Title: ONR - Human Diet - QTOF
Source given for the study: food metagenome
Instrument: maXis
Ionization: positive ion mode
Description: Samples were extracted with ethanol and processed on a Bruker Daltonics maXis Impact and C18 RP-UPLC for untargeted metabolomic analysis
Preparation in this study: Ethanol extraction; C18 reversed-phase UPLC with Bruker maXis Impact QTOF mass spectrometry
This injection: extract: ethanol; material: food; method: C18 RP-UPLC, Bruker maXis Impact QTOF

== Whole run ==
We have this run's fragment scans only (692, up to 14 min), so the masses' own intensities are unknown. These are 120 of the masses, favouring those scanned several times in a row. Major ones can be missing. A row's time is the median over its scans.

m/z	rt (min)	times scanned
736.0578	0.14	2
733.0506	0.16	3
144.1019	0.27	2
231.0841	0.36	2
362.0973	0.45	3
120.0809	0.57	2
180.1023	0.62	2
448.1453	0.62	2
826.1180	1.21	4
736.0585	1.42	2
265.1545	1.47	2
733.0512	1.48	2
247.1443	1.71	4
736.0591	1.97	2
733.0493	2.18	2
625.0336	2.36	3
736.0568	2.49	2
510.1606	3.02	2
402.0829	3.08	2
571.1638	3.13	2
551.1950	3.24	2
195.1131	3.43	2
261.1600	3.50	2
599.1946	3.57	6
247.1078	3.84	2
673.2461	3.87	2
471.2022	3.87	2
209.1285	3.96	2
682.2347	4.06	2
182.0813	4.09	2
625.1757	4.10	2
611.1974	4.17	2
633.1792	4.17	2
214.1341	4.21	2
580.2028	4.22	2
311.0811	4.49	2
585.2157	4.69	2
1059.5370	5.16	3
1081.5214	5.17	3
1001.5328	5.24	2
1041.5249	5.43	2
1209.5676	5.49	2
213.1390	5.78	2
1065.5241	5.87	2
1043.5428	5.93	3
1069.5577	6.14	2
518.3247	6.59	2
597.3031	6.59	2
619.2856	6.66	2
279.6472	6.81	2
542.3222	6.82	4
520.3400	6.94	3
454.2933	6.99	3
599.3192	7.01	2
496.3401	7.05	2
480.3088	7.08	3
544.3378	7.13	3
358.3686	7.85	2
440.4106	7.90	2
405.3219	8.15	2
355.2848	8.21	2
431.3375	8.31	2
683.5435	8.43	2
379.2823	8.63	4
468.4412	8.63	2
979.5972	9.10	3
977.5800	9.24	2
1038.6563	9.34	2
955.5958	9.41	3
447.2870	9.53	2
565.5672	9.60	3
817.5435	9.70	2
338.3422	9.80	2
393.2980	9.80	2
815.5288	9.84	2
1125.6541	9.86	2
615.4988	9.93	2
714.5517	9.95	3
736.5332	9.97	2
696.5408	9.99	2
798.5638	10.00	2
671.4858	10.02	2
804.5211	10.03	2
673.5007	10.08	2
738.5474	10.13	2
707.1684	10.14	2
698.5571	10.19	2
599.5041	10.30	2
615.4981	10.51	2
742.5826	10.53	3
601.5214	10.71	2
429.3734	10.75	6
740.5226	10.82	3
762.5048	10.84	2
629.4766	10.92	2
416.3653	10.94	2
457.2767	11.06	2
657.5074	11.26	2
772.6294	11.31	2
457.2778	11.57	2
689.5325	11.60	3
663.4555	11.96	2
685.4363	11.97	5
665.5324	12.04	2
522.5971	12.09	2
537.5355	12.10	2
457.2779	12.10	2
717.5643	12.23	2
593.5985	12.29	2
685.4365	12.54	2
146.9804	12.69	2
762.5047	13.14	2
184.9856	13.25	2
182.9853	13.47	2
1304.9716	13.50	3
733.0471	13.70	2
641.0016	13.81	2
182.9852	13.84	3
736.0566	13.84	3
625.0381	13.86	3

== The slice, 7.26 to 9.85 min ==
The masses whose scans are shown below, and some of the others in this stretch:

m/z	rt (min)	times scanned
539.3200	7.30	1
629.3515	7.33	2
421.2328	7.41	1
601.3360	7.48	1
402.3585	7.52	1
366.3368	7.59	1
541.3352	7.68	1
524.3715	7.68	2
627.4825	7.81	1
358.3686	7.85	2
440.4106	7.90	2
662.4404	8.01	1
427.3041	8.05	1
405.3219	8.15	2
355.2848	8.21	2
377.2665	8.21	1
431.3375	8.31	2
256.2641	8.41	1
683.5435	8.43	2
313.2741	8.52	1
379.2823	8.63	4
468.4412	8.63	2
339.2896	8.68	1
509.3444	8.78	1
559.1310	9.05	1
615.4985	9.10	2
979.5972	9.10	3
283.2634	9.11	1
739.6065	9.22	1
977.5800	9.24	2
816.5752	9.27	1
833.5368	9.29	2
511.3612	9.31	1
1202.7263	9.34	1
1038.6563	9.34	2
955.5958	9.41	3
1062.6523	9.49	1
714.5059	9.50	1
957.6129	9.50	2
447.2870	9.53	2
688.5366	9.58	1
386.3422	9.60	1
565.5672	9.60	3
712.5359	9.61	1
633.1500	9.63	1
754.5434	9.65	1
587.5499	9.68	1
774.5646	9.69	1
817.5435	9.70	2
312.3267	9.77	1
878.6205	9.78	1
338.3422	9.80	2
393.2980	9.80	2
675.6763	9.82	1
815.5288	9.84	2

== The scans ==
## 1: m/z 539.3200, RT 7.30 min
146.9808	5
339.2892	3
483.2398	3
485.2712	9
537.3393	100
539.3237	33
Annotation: Best ion formula, uncertain: C25H49NO9P+. The selected precursor is its M+1 isotope peak.

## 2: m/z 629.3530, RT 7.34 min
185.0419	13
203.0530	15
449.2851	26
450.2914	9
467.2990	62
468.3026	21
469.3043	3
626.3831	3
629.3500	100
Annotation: Ion C30H54NaO12+, likely [M+Na]+ of C30H54O12; structure open.
Annotated peaks:
185.0419 C6H10NaO5+
203.0530 C6H12NaO6+
467.2990 C24H44NaO7+
629.3500 precursor
Chance of each structure for C30H54O12 [M+Na]+:
CCCCCCCCC=CCCCCCCCC(=O)OCC1OC(CO)(OC2OC(CO)C(O)C(O)C2O)C(O)C1O: 0.12
CCCCCCCCC=CCCCCCCCC(=O)OCC1OC(OC2OC(CO)C(O)C(O)C2O)C(O)C(O)C1O: 0.06
CCCCCCCCC=CCCCCCCCC(=O)OC1C(O)C(CO)OC1(CO)OC1OC(CO)C(O)C(O)C1O: 0.06
CCCCCCCCC=CCCCCCCCC(=O)OCC1OC(OC2(CO)OC(CO)C(O)C2O)C(O)C(O)C1O: 0.06
CCCCCCCCC=CCCCCCCCC(=O)OCC1(OC2OC(CO)C(O)C(O)C2O)OC(CO)C(O)C1O: 0.04
other: 0.66

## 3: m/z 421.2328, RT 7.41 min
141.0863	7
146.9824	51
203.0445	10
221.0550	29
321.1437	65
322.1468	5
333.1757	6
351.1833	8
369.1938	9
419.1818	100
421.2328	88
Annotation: Ion C18H39NaO7P+, likely [M+Na]+ of C18H39O7P; structure open.
Annotated peaks:
146.9824 C2H5NaO4P+
203.0445 C6H13NaO4P+
221.0550 C6H15NaO5P+
321.1437 C12H27NaO6P+
421.2328 precursor
Chance of each structure for C18H39O7P [M+Na]+:
Tri(butoxyethyl)phosphate, CCCCOCCOP(=O)(OCCOCCCC)OCCOCCCC: 0.16
other: 0.84

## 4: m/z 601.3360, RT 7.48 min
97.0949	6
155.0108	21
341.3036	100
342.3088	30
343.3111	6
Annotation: Ion formula C27H54O12P+; adduct and structure open. A better scan would help confirm this.

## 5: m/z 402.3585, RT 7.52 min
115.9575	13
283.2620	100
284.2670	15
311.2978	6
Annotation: Ion formula C23H48NO4+; adduct and structure open. A better scan would help confirm this.

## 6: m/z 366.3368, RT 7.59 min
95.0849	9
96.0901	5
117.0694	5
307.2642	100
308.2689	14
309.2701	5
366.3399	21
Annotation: Ion C23H44NO2+, likely [M]+ of C23H44NO2; structure open.
Annotated peaks:
95.0849 C7H11+
117.0694 C9H9+
307.2642 C20H35O2+ (loss of C3H9N)
366.3399 precursor

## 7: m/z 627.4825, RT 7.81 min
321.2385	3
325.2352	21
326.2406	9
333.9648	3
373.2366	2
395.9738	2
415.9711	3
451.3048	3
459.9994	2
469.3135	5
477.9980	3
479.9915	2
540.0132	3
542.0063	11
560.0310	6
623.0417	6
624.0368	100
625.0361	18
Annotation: Best ion formula, uncertain: C34H68NaO8+. Much of the strong signal is not assigned to this ion.

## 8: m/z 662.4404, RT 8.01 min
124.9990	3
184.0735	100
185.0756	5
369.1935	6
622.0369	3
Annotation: Probably PS O-28:2, C34H64NO9P, as [M+H]+.
Annotated peaks:
184.0735 C5H15NO4P+

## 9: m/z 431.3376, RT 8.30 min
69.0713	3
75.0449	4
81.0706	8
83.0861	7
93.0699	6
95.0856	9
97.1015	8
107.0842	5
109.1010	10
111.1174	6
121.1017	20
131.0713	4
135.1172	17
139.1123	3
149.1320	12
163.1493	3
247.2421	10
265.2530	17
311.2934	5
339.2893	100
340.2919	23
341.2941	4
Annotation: Ion C24H47O6+, likely [M+H]+ of C24H46O6; structure open. Class: Glycerolipids.
Annotated peaks:
75.0449 C3H7O2+
81.0706 C6H9+
83.0861 C6H11+
93.0699 C7H9+
95.0856 C7H11+
97.1015 C7H13+
109.1010 C8H13+
111.1174 C8H15+
121.1017 C9H13+
135.1172 C10H15+
149.1320 C11H17+
265.2530 C18H33O+
339.2893 C21H39O3+ (loss of C3H8O3)
Chance of each structure for C24H46O6 [M+H]+:
Diglyceryl monooleate, CCCCCCCCC=CCCCCCCCC(=O)OCC(O)COCC(O)CO: 0.18
[2-(2,3-dihydroxypropoxy)-3-hydroxypropyl] octadec-9-enoate, CCCCCCCCC=CCCCCCCCC(=O)OCC(CO)OCC(O)CO: 0.15
CCCCCCCCC=CCCCCCCCC(=O)OC(CO)COCC(O)CO: 0.10
other: 0.57

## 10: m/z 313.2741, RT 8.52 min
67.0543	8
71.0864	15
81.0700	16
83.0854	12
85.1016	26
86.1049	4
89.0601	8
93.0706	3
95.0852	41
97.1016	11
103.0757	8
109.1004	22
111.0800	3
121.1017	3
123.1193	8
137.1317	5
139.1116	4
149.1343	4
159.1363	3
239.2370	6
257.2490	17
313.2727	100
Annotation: Probably MG 16:0, C19H38O4, as [M+H-H2O]+.
Annotated peaks:
67.0543 C5H7+
71.0864 C5H11+
81.0700 C6H9+
83.0854 C6H11+
85.1016 C6H13+
93.0706 C7H9+
95.0852 C7H11+
97.1016 C7H13+
103.0757 C5H11O2+
109.1004 C8H13+
111.0800 C7H11O+
121.1017 C9H13+
139.1116 C9H15O+
239.2370 C16H31O+ (loss of C3H6O2)
257.2490 C16H33O2+ (loss of C3H4O)
313.2727 precursor

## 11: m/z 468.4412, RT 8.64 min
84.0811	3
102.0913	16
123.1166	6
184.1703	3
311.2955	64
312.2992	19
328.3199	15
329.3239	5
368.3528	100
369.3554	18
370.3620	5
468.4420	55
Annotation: Tentatively CCCCCCCCCCCCCCCCCC(=O)OCCN1C(C)(C)CC(O)CC1(C)C or a related isomer (C29H57NO3, [M+H]+). Class: Fatty Acyls.
Annotated peaks:
102.0913 C5H12NO+
123.1166 C9H15+
311.2955 C20H39O2+
368.3528 C23H46NO2+
468.4420 precursor

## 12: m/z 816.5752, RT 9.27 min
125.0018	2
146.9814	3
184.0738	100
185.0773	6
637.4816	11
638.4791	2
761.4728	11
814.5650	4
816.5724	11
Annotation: Best ion formula, uncertain: C44H83NO10P+.
Annotated peaks:
184.0738 C5H15NO4P+
637.4816 C34H70O8P+

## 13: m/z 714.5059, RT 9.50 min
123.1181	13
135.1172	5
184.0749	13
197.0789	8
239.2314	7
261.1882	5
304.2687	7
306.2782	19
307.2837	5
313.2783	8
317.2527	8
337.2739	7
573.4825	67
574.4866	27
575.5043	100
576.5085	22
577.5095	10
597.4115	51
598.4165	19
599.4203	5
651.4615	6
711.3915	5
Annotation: Ion formula C39H73NO8P+; adduct and structure open.

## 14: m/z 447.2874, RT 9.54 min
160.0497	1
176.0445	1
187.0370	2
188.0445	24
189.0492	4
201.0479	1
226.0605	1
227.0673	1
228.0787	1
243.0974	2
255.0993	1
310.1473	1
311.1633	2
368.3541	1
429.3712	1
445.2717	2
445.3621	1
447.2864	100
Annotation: Ion C28H40NaO3+, likely [M+Na]+ of C28H40O3; structure open. Class: Prenol lipids.
Annotated peaks:
187.0370 C9H8NaO3+
188.0445 C9H9NaO3+•
255.0993 C14H16NaO3+
311.1633 C18H24NaO3+
447.2864 precursor
Chance of each structure for C28H40O3 [M+Na]+:
COC1=CC(=O)C(C)=C(CC=C(C)CCC=C(C)CCC=C(C)CCC=C(C)C)C1=O: 0.26
other: 0.74

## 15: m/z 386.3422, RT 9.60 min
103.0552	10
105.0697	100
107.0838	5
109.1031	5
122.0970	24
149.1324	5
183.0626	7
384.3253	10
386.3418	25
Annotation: Tentatively the lipid FA 18:1 amide of phenethylamine (C26H43NO, [M+H]+).
Annotated peaks:
103.0552 C8H7+
105.0697 C8H9+
122.0970 C8H12N+
149.1324 C11H17+
386.3418 precursor

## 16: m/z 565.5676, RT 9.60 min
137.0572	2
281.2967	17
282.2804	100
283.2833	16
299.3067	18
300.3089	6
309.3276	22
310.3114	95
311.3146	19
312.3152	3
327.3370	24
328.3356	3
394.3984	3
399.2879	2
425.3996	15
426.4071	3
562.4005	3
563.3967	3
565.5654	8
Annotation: Tentatively N-[2-(hexadecanoylamino)ethyl]octadecanamide, CCCCCCCCCCCCCCCCCC(=O)NCCNC(=O)CCCCCCCCCCCCCCC or a related isomer (C36H72N2O2, [M+H]+).
Annotated peaks:
282.2804 C18H36NO+
299.3067 C18H39N2O+
309.3276 C20H41N2+
310.3114 C20H40NO+
327.3370 C20H43N2O+
565.5654 precursor
Chance of each structure for C36H72N2O2 [M+H]+:
N-[2-(hexadecanoylamino)ethyl]octadecanamide, CCCCCCCCCCCCCCCCCC(=O)NCCNC(=O)CCCCCCCCCCCCCCC: 0.49
other: 0.51

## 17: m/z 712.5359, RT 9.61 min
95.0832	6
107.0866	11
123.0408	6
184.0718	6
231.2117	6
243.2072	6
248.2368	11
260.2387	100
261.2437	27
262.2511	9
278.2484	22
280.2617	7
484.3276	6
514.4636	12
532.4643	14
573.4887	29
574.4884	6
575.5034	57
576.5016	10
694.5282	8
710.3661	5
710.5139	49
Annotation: Tentatively the lipid HexCer 34:3;O3 (C40H73NO9, [M+H]+). A better scan would help confirm this.
Annotated peaks:
107.0866 C8H11+
231.2117 C17H27+
248.2368 C17H30N+
260.2387 C18H30N+
278.2484 C18H32NO+
484.3276 C26H46NO7+
514.4636 C34H60NO2+
532.4643 C38H60O+•
573.4887 C37H65O4+
575.5034 C37H67O4+
576.5016 C36H66NO4+
694.5282 C40H72NO8+ (loss of H2O)

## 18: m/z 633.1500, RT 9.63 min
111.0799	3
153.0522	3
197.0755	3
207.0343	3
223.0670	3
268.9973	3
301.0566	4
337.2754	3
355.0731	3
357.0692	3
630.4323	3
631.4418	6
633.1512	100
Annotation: Likely siloxane background ion. A better scan would help confirm this.

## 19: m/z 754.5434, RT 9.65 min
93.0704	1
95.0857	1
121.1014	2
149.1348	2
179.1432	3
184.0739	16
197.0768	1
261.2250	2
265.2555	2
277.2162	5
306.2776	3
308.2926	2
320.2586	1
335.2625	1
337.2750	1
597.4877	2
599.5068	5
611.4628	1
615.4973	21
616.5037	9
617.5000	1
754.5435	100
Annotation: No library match. Formula: undetermined. Small ions: 121.1014 C9H13+, 95.0857 C7H11+, 93.0704 C7H9+.

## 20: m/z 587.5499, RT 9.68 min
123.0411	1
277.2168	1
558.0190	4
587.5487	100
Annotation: Comes out with scan 16, and together they fit one molecule, C36H72N2O2, as [M+H]+ there and [M+Na]+ here. The ion is then C36H72N2NaO2+.

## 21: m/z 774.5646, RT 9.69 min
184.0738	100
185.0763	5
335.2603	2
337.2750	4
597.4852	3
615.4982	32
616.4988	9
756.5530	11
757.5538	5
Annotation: Tentatively the lipid PC 34:2;O (C42H80NO9P, [M+H]+).
Annotated peaks:
184.0738 C5H15NO4P+
337.2750 C21H37O3+
615.4982 C39H67O5+
756.5530 C42H79NO8P+ (loss of H2O)

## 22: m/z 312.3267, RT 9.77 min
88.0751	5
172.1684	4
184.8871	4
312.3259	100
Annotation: Ion C20H42NO+, likely [M+H]+ of C20H41NO; structure open.

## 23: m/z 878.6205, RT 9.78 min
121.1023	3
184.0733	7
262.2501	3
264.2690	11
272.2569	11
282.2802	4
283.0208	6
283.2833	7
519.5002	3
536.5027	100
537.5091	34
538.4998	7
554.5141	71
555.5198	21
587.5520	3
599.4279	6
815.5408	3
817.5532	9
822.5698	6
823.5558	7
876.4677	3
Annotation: Best ion formula, uncertain: C46H88NO14+.

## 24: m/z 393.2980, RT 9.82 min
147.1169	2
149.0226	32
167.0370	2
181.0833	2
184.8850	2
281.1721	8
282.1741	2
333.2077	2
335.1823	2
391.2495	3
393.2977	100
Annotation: Best ion formula, uncertain: C22H42NaO4+.

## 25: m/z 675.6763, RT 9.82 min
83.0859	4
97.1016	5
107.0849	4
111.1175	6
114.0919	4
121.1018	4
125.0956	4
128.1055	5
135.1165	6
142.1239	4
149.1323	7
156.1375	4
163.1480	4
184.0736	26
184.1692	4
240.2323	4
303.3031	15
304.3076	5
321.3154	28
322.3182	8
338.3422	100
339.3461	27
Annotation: Best ion formula, uncertain: C44H87N2O2+.
Annotated peaks:
83.0859 C6H11+
97.1016 C7H13+
111.1175 C8H15+
135.1165 C10H15+
149.1323 C11H17+
163.1480 C12H19+
321.3154 C22H41O+
338.3422 C22H44NO+

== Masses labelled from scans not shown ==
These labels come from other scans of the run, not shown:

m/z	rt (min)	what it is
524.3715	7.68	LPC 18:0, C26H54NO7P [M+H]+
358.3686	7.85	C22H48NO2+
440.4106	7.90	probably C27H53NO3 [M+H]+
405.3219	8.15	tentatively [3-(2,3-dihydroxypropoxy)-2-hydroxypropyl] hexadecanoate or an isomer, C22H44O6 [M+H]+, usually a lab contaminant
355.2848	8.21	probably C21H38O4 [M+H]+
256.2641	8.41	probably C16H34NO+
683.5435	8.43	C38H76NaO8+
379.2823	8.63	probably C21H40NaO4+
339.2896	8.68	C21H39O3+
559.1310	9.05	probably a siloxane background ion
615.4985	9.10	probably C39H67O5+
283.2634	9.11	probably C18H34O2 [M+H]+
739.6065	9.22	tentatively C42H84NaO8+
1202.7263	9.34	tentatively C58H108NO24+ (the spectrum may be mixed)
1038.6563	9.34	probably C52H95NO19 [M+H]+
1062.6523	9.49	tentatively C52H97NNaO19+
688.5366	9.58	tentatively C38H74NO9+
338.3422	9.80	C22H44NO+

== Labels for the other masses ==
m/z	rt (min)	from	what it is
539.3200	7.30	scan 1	perhaps an isotope peak of C25H49NO9P+
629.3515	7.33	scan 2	probably C30H54O12 [M+Na]+
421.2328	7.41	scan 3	probably C18H39O7P [M+Na]+
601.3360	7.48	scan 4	probably C27H54O12P+
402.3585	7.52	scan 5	probably C23H48NO4+
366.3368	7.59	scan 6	probably C23H44NO2 [M]+
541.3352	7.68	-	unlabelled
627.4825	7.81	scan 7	tentatively C34H68NaO8+ (the spectrum may be mixed)
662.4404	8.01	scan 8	likely PS O-28:2, C34H64NO9P [M+H]+
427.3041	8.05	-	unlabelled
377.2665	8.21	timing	probably [M+Na]+ of the molecule that gives 355.2848 (C21H38O4)
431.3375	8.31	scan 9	probably C24H46O6 [M+H]+
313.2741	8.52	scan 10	likely MG 16:0, C19H38O4 [M+H-H2O]+
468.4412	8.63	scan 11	tentatively CCCCCCCCCCCCCCCCCC(=O)OCCN1C(C)(C)CC(O)CC1(C)C or an isomer, C29H57NO3 [M+H]+, usually a lab contaminant
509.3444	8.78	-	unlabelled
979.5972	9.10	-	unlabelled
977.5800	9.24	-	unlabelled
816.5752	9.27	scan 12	tentatively C44H83NO10P+
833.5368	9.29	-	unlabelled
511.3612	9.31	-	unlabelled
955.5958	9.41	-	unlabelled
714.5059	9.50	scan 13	probably C39H73NO8P+
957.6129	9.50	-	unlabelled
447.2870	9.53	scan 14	probably C28H40O3 [M+Na]+
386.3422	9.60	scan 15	tentatively FA 18:1 amide of phenethylamine, C26H43NO [M+H]+
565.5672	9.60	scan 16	tentatively N-[2-(hexadecanoylamino)ethyl]octadecanamide or an isomer, C36H72N2O2 [M+H]+, usually a lab contaminant
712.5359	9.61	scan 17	tentatively HexCer 34:3;O3, C40H73NO9 [M+H]+
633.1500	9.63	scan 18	probably a siloxane background ion
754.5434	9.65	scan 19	unlabelled
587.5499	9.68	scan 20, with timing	probably [M+Na]+ of the molecule that gives 565.5672 (tentatively N-[2-(hexadecanoylamino)ethyl]octadecanamide or an isomer), usually a lab contaminant
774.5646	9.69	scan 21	tentatively PC 34:2;O, C42H80NO9P [M+H]+
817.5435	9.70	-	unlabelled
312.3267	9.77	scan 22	probably C20H41NO [M+H]+
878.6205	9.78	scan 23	tentatively C46H88NO14+
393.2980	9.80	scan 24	tentatively C22H42NaO4+
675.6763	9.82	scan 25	tentatively C44H87N2O2+
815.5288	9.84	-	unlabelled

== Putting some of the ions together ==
- At 8.21 min, 2 masses probably come from one molecule, C21H38O4: 355.2848 [M+H]+ and 377.2665 [M+Na]+.
- At 9.60 min, 2 masses probably come from one molecule, tentatively N-[2-(hexadecanoylamino)ethyl]octadecanamide or an isomer (C36H72N2O2), usually a lab contaminant: 565.5672 [M+H]+ and 587.5499 [M+Na]+.